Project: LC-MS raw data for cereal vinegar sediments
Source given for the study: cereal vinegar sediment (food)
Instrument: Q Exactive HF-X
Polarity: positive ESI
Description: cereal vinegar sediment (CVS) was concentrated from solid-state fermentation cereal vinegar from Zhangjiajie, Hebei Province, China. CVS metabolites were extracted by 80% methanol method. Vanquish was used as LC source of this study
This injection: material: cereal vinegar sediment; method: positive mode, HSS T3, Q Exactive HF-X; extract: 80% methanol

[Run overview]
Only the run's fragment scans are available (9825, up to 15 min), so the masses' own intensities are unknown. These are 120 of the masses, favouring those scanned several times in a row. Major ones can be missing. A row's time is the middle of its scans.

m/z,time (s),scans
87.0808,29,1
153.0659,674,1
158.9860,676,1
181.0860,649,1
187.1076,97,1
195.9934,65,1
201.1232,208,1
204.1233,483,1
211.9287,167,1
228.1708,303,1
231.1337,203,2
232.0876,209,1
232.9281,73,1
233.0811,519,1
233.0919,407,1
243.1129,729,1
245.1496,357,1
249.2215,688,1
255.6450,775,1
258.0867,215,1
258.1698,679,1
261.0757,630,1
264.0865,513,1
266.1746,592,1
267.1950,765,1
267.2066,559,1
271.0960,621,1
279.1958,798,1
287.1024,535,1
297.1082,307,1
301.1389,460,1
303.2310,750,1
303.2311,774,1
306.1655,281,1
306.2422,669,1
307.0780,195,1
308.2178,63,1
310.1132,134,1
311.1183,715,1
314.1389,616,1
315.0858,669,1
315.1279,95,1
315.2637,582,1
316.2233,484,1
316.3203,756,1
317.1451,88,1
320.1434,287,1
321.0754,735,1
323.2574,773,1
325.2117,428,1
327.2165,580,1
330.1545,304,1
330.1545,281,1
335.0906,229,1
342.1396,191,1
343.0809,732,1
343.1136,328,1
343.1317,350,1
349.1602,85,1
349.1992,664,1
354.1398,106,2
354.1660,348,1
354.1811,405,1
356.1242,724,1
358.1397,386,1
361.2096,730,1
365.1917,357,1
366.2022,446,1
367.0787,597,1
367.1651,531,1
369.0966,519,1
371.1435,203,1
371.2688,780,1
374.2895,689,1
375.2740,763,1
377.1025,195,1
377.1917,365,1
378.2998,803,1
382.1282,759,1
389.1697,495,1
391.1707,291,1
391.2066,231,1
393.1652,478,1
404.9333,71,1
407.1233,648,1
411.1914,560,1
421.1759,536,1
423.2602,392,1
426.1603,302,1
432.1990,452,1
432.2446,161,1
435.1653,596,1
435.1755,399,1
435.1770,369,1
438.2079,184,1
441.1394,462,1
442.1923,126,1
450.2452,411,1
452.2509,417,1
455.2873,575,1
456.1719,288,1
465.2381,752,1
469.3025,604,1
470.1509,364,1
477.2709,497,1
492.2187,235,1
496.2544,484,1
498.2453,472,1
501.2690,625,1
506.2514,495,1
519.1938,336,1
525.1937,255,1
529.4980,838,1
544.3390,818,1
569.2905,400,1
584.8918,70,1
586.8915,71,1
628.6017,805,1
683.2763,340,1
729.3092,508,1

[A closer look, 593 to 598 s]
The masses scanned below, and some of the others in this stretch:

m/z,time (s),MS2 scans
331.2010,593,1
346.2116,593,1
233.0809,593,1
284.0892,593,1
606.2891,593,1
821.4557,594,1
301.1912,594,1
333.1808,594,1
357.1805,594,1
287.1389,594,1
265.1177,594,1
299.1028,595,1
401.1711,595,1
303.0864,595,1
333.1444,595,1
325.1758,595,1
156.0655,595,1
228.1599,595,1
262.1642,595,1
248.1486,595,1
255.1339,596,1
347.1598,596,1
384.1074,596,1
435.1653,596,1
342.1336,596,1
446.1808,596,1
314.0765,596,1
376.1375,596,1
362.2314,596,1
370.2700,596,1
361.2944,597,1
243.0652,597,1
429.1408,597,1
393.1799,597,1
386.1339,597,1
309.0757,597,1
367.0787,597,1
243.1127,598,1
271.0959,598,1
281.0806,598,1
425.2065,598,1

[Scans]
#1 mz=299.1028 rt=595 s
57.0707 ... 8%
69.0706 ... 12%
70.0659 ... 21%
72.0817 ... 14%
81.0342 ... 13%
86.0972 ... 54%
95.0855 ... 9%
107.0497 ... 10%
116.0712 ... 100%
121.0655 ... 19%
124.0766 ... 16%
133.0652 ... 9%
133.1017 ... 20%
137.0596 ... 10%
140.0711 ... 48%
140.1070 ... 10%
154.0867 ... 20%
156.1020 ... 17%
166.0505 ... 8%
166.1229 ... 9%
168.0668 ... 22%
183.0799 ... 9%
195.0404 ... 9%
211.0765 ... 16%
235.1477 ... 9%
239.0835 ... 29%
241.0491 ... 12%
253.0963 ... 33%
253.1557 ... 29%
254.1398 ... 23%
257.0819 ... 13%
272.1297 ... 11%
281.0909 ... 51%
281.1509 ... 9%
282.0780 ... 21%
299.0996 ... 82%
Ion formula probably C16H15N2O4+.

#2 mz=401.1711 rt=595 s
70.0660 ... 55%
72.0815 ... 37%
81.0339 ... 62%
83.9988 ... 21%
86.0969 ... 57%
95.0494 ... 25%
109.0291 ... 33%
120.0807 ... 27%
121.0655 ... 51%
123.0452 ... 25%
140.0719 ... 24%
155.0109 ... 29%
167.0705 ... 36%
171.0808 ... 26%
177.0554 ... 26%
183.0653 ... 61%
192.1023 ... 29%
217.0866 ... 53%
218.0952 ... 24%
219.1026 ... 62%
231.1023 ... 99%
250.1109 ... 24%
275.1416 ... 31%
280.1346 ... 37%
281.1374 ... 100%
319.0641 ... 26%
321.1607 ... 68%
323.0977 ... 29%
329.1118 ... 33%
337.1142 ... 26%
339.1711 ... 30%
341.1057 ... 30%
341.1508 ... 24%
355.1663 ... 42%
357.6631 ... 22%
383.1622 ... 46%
Ion C21H25N2O6+, likely [M+H]+ of C21H24N2O6; structure open.
Peak formulas, by exact mass:
  m/z 70.0660 C4H8N+
  m/z 72.0815 C4H10N+
  m/z 81.0339 C5H5O+
  m/z 86.0969 C5H12N+
  m/z 95.0494 C6H7O+
  m/z 109.0291 C6H5O2+
  m/z 120.0807 C8H10N+
  m/z 121.0655 C8H9O+
  m/z 123.0452 C7H7O2+
  m/z 140.0719 C7H10NO2+
  m/z 167.0705 C9H11O3+
  m/z 171.0808 C12H11O+
  m/z 177.0554 C10H9O3+
  m/z 183.0653 C9H11O4+
  m/z 192.1023 C11H14NO2+
  m/z 217.0866 C13H13O3+
  m/z 218.0952 C13H14O3+•
  m/z 219.1026 C13H15O3+
  m/z 231.1023 C14H15O3+
  m/z 250.1109 C16H14N2O+•
  m/z 280.1346 C18H18NO2+
  m/z 321.1607 C20H21N2O2+ (CH4O4 lost)
  m/z 339.1711 C20H23N2O3+ (CH2O3 lost)
  m/z 341.1508 C19H21N2O4+ (C2H4O2 lost)
  m/z 355.1663 C20H23N2O4+ (CH2O2 lost)
  m/z 383.1622 C21H23N2O5+ (H2O lost)

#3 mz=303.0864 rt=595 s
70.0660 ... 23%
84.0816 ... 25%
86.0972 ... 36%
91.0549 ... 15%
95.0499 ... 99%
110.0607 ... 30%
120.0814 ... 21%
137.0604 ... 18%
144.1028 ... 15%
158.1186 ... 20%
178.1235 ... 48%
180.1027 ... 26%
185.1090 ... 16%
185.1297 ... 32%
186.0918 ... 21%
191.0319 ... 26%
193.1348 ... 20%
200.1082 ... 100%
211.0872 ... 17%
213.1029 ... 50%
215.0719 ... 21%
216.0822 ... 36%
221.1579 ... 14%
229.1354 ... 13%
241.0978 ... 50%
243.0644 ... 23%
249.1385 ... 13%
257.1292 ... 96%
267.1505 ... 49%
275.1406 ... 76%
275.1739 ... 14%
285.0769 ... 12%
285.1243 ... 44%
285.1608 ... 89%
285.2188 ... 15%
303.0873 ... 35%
Mass differences fit H2O to 285.0769. Low-mass fragments fit 158.1186 C8H16NO2+, 144.1028 C7H14NO2+, 120.0814 C8H10N+, 110.0607 C6H8NO+, 95.0499 C6H7O+, 91.0549 C7H7+, 86.0972 C5H12N+, 84.0816 C5H10N+, 70.0660 C4H8N+.

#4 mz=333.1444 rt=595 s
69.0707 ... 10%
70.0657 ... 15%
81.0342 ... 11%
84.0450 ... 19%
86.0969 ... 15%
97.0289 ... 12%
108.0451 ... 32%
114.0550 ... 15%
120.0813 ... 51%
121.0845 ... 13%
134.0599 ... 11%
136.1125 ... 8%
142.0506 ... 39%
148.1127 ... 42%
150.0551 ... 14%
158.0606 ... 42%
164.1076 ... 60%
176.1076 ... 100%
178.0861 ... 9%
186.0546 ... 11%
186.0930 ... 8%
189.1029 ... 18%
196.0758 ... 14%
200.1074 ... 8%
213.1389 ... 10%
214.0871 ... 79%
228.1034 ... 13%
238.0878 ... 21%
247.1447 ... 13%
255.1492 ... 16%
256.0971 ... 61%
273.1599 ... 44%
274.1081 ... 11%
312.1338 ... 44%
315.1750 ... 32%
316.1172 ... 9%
Ion formula probably C17H21N2O5+.
Peak formulas, by exact mass:
  m/z 69.0707 C5H9+
  m/z 70.0657 C4H8N+
  m/z 81.0342 C5H5O+
  m/z 84.0450 C4H6NO+
  m/z 86.0969 C5H12N+
  m/z 97.0289 C5H5O2+
  m/z 108.0451 C6H6NO+
  m/z 114.0550 C5H8NO2+
  m/z 120.0813 C8H10N+
  m/z 134.0599 C8H8NO+
  m/z 136.1125 C9H14N+
  m/z 142.0506 C6H8NO3+
  m/z 148.1127 C10H14N+
  m/z 150.0551 C8H8NO2+
  m/z 158.0606 C10H8NO+
  m/z 164.1076 C10H14NO+
  m/z 176.1076 C11H14NO+
  m/z 178.0861 C10H12NO2+
  m/z 186.0930 C12H12NO+
  m/z 189.1029 C11H13N2O+
  m/z 196.0758 C13H10NO+
  m/z 200.1074 C13H14NO+
  m/z 213.1389 C14H17N2+
  m/z 214.0871 C13H12NO2+
  m/z 228.1034 C14H14NO2+
  m/z 238.0878 C15H12NO2+
  m/z 247.1447 C14H19N2O2+ (C3H2O3 lost)
  m/z 256.0971 C15H14NO3+ (C2H7NO2 lost)
  m/z 274.1081 C15H16NO4+ (C2H5NO lost)

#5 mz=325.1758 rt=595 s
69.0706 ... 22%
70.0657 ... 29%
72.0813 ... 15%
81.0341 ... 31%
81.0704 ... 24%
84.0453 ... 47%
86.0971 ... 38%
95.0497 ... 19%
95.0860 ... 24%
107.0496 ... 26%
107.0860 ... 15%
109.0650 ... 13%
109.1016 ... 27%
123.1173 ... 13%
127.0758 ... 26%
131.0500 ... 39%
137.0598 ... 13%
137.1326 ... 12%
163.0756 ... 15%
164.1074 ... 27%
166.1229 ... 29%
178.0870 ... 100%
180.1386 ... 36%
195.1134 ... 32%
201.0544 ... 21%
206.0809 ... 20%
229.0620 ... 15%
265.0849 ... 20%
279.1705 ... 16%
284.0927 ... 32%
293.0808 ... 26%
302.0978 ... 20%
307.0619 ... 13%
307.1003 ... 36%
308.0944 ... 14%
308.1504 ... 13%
Ion formula probably C16H25N2O5+.
Peak formulas, by exact mass:
  m/z 69.0706 C5H9+
  m/z 70.0657 C4H8N+
  m/z 72.0813 C4H10N+
  m/z 81.0341 C5H5O+
  m/z 81.0704 C6H9+
  m/z 84.0453 C4H6NO+
  m/z 86.0971 C5H12N+
  m/z 95.0497 C6H7O+
  m/z 95.0860 C7H11+
  m/z 107.0496 C7H7O+
  m/z 107.0860 C8H11+
  m/z 109.0650 C7H9O+
  m/z 109.1016 C8H13+
  m/z 123.1173 C9H15+
  m/z 127.0758 C7H11O2+
  m/z 131.0500 C9H7O+
  m/z 137.0598 C8H9O2+
  m/z 137.1326 C10H17+
  m/z 163.0756 C10H11O2+
  m/z 164.1074 C10H14NO+
  m/z 166.1229 C10H16NO+
  m/z 178.0870 C10H12NO2+
  m/z 180.1386 C11H18NO+
  m/z 195.1134 C10H15N2O2+
  m/z 279.1705 C15H23N2O3+ (CH2O2 lost)
  m/z 308.1504 C16H22NO5+ (NH3 lost)

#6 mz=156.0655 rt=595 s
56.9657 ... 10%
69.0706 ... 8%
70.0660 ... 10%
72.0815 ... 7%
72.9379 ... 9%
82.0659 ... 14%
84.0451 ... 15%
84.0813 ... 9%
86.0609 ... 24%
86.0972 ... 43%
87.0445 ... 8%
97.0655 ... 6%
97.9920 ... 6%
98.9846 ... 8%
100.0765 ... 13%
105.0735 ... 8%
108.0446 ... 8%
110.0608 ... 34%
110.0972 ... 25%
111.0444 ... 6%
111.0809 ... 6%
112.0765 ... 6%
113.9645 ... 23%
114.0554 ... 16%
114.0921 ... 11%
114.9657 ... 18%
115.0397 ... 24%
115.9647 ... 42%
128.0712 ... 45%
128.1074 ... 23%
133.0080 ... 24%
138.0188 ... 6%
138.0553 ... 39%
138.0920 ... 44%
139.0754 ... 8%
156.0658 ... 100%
Ion formula probably C7H10NO3+. This spectrum alone may not be enough to confirm it.

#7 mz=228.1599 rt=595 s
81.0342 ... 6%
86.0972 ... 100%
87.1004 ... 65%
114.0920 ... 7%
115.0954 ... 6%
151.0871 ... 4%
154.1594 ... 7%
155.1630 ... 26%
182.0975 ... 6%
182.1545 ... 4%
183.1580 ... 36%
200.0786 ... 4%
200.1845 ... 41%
Ion C12H22NO3+, likely [M+H]+ of C12H21NO3; structure open.

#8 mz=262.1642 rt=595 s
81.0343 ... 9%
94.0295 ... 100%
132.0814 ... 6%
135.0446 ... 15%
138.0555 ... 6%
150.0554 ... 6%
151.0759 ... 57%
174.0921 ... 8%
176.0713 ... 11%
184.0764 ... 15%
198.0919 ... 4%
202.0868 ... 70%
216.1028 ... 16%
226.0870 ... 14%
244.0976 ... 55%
Low-mass fragments fit 132.0814 C9H10N+.

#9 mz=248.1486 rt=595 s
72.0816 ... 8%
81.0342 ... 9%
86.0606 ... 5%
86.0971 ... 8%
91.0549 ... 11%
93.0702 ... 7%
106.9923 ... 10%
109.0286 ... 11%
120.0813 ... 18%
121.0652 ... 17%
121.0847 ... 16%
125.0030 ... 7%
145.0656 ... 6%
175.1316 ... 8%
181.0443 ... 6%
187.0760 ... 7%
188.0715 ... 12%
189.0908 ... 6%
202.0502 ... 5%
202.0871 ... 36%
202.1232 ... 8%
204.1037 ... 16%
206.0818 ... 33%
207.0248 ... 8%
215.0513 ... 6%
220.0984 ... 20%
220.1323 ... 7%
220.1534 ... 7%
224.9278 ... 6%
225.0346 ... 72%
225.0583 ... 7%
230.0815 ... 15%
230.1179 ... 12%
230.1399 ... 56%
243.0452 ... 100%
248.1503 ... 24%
Mass differences fit H2O to 230.1399. Low-mass fragments fit 120.0813 C8H10N+, 93.0702 C7H9+, 91.0549 C7H7+, 86.0971 C5H12N+, 86.0606 C4H8NO+, 72.0816 C4H10N+.

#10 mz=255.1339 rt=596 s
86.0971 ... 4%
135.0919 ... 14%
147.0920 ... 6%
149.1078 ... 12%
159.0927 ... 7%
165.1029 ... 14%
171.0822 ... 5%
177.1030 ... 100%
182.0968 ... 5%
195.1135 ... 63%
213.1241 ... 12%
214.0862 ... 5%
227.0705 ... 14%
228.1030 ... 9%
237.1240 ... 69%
Ion C12H19N2O4+, likely [M+H]+ of C12H18N2O4; structure open.
Peak formulas, by exact mass:
  m/z 86.0971 C5H12N+
  m/z 135.0919 C8H11N2+
  m/z 147.0920 C9H11N2+
  m/z 149.1078 C9H13N2+
  m/z 159.0927 C10H11N2+
  m/z 165.1029 C9H13N2O+ (C3H6O3 lost)
  m/z 177.1030 C10H13N2O+ (C2H6O3 lost)
  m/z 195.1135 C10H15N2O2+ (C2H4O2 lost)
  m/z 213.1241 C10H17N2O3+ (C2H2O lost)
  m/z 237.1240 C12H17N2O3+ (H2O lost)

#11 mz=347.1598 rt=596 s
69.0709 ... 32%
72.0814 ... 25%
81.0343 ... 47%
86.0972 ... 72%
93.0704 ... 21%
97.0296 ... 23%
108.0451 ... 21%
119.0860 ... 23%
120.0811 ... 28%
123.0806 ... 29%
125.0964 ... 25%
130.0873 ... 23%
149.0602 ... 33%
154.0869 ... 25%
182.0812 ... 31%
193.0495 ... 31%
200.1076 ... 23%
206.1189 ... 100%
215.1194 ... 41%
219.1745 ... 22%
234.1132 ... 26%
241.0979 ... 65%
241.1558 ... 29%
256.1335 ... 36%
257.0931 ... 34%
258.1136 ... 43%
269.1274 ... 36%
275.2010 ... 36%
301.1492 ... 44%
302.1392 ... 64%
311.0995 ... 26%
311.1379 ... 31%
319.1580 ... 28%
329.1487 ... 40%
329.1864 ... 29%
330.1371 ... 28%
Ion formula probably C18H23N2O5+.
Peak formulas, by exact mass:
  m/z 69.0709 C5H9+
  m/z 72.0814 C4H10N+
  m/z 81.0343 C5H5O+
  m/z 86.0972 C5H12N+
  m/z 93.0704 C7H9+
  m/z 97.0296 C5H5O2+
  m/z 108.0451 C6H6NO+
  m/z 119.0860 C9H11+
  m/z 120.0811 C8H10N+
  m/z 123.0806 C8H11O+
  m/z 125.0964 C8H13O+
  m/z 130.0873 C6H12NO2+
  m/z 149.0602 C9H9O2+
  m/z 154.0869 C8H12NO2+
  m/z 182.0812 C9H12NO3+
  m/z 193.0495 C10H9O4+
  m/z 200.1076 C13H14NO+
  m/z 206.1189 C12H16NO2+
  m/z 215.1194 C13H15N2O+
  m/z 219.1745 C15H23O+
  m/z 234.1132 C13H16NO3+
  m/z 241.0979 C14H13N2O2+
  m/z 256.1335 C16H18NO2+ (C2H5NO3 lost)
  m/z 257.0931 C14H13N2O3+ (C4H10O2 lost)
  m/z 258.1136 C15H16NO3+ (C3H7NO2 lost)
  m/z 269.1274 C13H19NO5+•
  m/z 302.1392 C17H20NO4+ (CH3NO lost)

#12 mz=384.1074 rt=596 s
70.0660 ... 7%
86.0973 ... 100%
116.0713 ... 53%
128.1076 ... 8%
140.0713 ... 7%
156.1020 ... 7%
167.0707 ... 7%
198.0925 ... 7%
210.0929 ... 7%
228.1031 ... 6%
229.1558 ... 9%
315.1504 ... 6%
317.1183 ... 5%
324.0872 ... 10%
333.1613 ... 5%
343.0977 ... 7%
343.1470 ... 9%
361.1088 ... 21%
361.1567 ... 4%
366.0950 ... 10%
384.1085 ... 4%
C20H18NO7+ fits the precursor's mass; [M+H]+ of C20H17NO7. Structure not assigned.
Peak formulas, by exact mass:
  m/z 70.0660 C4H8N+
  m/z 116.0713 C5H10NO2+
  m/z 140.0713 C7H10NO2+
  m/z 167.0707 C9H11O3+
  m/z 198.0925 C13H12NO+
  m/z 210.0929 C14H12NO+
  m/z 228.1031 C14H14NO2+
  m/z 324.0872 C18H14NO5+ (C2H4O2 lost)
  m/z 384.1085 C20H18NO7+ precursor

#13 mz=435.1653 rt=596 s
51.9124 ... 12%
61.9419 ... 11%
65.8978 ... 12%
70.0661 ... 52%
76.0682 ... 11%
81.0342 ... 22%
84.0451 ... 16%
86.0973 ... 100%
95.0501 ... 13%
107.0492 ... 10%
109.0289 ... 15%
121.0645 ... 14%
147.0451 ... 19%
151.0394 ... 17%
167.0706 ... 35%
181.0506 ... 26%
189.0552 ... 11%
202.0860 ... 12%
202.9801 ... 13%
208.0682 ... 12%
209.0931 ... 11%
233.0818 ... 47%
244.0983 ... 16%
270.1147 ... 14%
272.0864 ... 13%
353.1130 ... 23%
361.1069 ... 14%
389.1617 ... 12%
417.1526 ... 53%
Mass differences fit CH2O2 to 389.1617. Low-mass fragments fit 109.0289 C6H5O2+, 95.0501 C6H7O+, 86.0973 C5H12N+, 84.0451 C4H6NO+, 81.0342 C5H5O+, 70.0661 C4H8N+.

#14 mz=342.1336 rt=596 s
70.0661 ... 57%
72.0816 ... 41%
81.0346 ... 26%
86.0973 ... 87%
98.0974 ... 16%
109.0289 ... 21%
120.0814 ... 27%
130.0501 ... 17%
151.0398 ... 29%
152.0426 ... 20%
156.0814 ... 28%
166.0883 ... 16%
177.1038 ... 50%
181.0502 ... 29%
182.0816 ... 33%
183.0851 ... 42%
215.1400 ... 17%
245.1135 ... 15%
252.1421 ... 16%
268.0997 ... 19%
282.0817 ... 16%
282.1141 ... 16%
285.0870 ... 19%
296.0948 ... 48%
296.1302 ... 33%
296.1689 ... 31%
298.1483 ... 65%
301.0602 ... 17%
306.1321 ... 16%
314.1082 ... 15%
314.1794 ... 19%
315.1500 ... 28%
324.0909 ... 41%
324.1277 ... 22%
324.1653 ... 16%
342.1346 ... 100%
Ion formula probably C19H20NO5+.

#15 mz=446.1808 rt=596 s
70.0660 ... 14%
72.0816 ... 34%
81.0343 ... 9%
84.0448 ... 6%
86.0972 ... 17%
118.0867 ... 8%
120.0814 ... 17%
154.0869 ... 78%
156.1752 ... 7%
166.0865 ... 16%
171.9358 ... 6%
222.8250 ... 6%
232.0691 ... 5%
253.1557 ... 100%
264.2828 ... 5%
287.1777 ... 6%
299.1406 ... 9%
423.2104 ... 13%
Low-mass fragments fit 156.1752 C10H22N+, 154.0869 C8H12NO2+, 120.0814 C8H10N+, 118.0867 C5H12NO2+, 86.0972 C5H12N+, 84.0448 C4H6NO+, 81.0343 C5H5O+, 72.0816 C4H10N+, 70.0660 C4H8N+.

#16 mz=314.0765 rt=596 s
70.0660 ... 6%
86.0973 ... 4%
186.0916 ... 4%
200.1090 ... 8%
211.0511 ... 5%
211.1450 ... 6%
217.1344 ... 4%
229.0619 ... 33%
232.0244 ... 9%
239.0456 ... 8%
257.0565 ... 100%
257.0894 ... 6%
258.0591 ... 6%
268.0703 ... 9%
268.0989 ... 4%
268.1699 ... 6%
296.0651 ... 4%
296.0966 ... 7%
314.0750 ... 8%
Candidate ion formulas, none certain: C15H12N3O5+, score 0.61. The first would be C15H11N3O5 as [M+H]+. Under C15H12N3O5+: fragment formulas: 257.0565 C13H9N2O4+, 239.0456 C13H7N2O3+, 232.0244 C11H6NO5+, 229.0619 C12H9N2O3+, 211.0511 C12H7N2O2+, 186.0916 C12H12NO+.

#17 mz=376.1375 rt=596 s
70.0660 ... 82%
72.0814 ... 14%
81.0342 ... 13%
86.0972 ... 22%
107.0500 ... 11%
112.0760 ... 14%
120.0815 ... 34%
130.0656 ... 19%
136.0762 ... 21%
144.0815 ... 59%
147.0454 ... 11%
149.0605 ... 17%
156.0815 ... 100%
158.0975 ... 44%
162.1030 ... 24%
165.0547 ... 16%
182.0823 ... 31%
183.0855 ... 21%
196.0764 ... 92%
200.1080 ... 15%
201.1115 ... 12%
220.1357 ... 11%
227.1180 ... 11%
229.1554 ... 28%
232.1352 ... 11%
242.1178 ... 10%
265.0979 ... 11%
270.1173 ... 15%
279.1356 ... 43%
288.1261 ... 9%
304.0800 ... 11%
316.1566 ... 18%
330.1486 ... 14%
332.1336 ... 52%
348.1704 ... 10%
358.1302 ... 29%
Low-mass fragments fit 162.1030 C9H12N3+, 158.0975 C11H12N+, 156.0815 C11H10N+, 144.0815 C10H10N+, 136.0762 C8H10NO+, 130.0656 C9H8N+, 120.0815 C8H10N+, 112.0760 C6H10NO+, 107.0500 C7H7O+, 86.0972 C5H12N+, 81.0342 C5H5O+, 72.0814 C4H10N+, 70.0660 C4H8N+.

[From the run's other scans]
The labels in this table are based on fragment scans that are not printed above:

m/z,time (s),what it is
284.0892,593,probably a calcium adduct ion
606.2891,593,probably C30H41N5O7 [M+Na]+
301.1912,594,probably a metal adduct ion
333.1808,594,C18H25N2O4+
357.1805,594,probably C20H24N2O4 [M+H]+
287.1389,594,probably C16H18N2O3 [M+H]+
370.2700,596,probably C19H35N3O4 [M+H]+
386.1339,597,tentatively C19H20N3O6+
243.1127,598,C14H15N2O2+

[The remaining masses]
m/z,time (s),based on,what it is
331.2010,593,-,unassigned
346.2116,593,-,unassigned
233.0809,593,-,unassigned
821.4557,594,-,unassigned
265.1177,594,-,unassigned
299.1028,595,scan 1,tentatively C16H15N2O4+
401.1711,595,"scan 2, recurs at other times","probably C21H24N2O6 [M+H]+ (perhaps background, or a peak's tail)"
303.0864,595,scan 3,unassigned
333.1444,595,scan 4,tentatively C17H21N2O5+
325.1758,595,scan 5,tentatively C16H25N2O5+
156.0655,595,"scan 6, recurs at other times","tentatively C7H10NO3+ (perhaps background, or a peak's tail)"
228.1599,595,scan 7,probably C12H21NO3 [M+H]+
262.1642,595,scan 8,unassigned
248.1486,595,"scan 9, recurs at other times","unassigned (perhaps background, or a peak's tail)"
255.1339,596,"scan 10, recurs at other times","probably C12H18N2O4 [M+H]+ (perhaps background, or a peak's tail)"
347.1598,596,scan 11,tentatively C18H23N2O5+
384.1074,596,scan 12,probably C20H17NO7 [M+H]+
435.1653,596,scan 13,unassigned
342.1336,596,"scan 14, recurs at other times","tentatively C19H20NO5+ (perhaps background, or a peak's tail)"
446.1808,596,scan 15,unassigned
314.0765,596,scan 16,unassigned
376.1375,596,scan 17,unassigned
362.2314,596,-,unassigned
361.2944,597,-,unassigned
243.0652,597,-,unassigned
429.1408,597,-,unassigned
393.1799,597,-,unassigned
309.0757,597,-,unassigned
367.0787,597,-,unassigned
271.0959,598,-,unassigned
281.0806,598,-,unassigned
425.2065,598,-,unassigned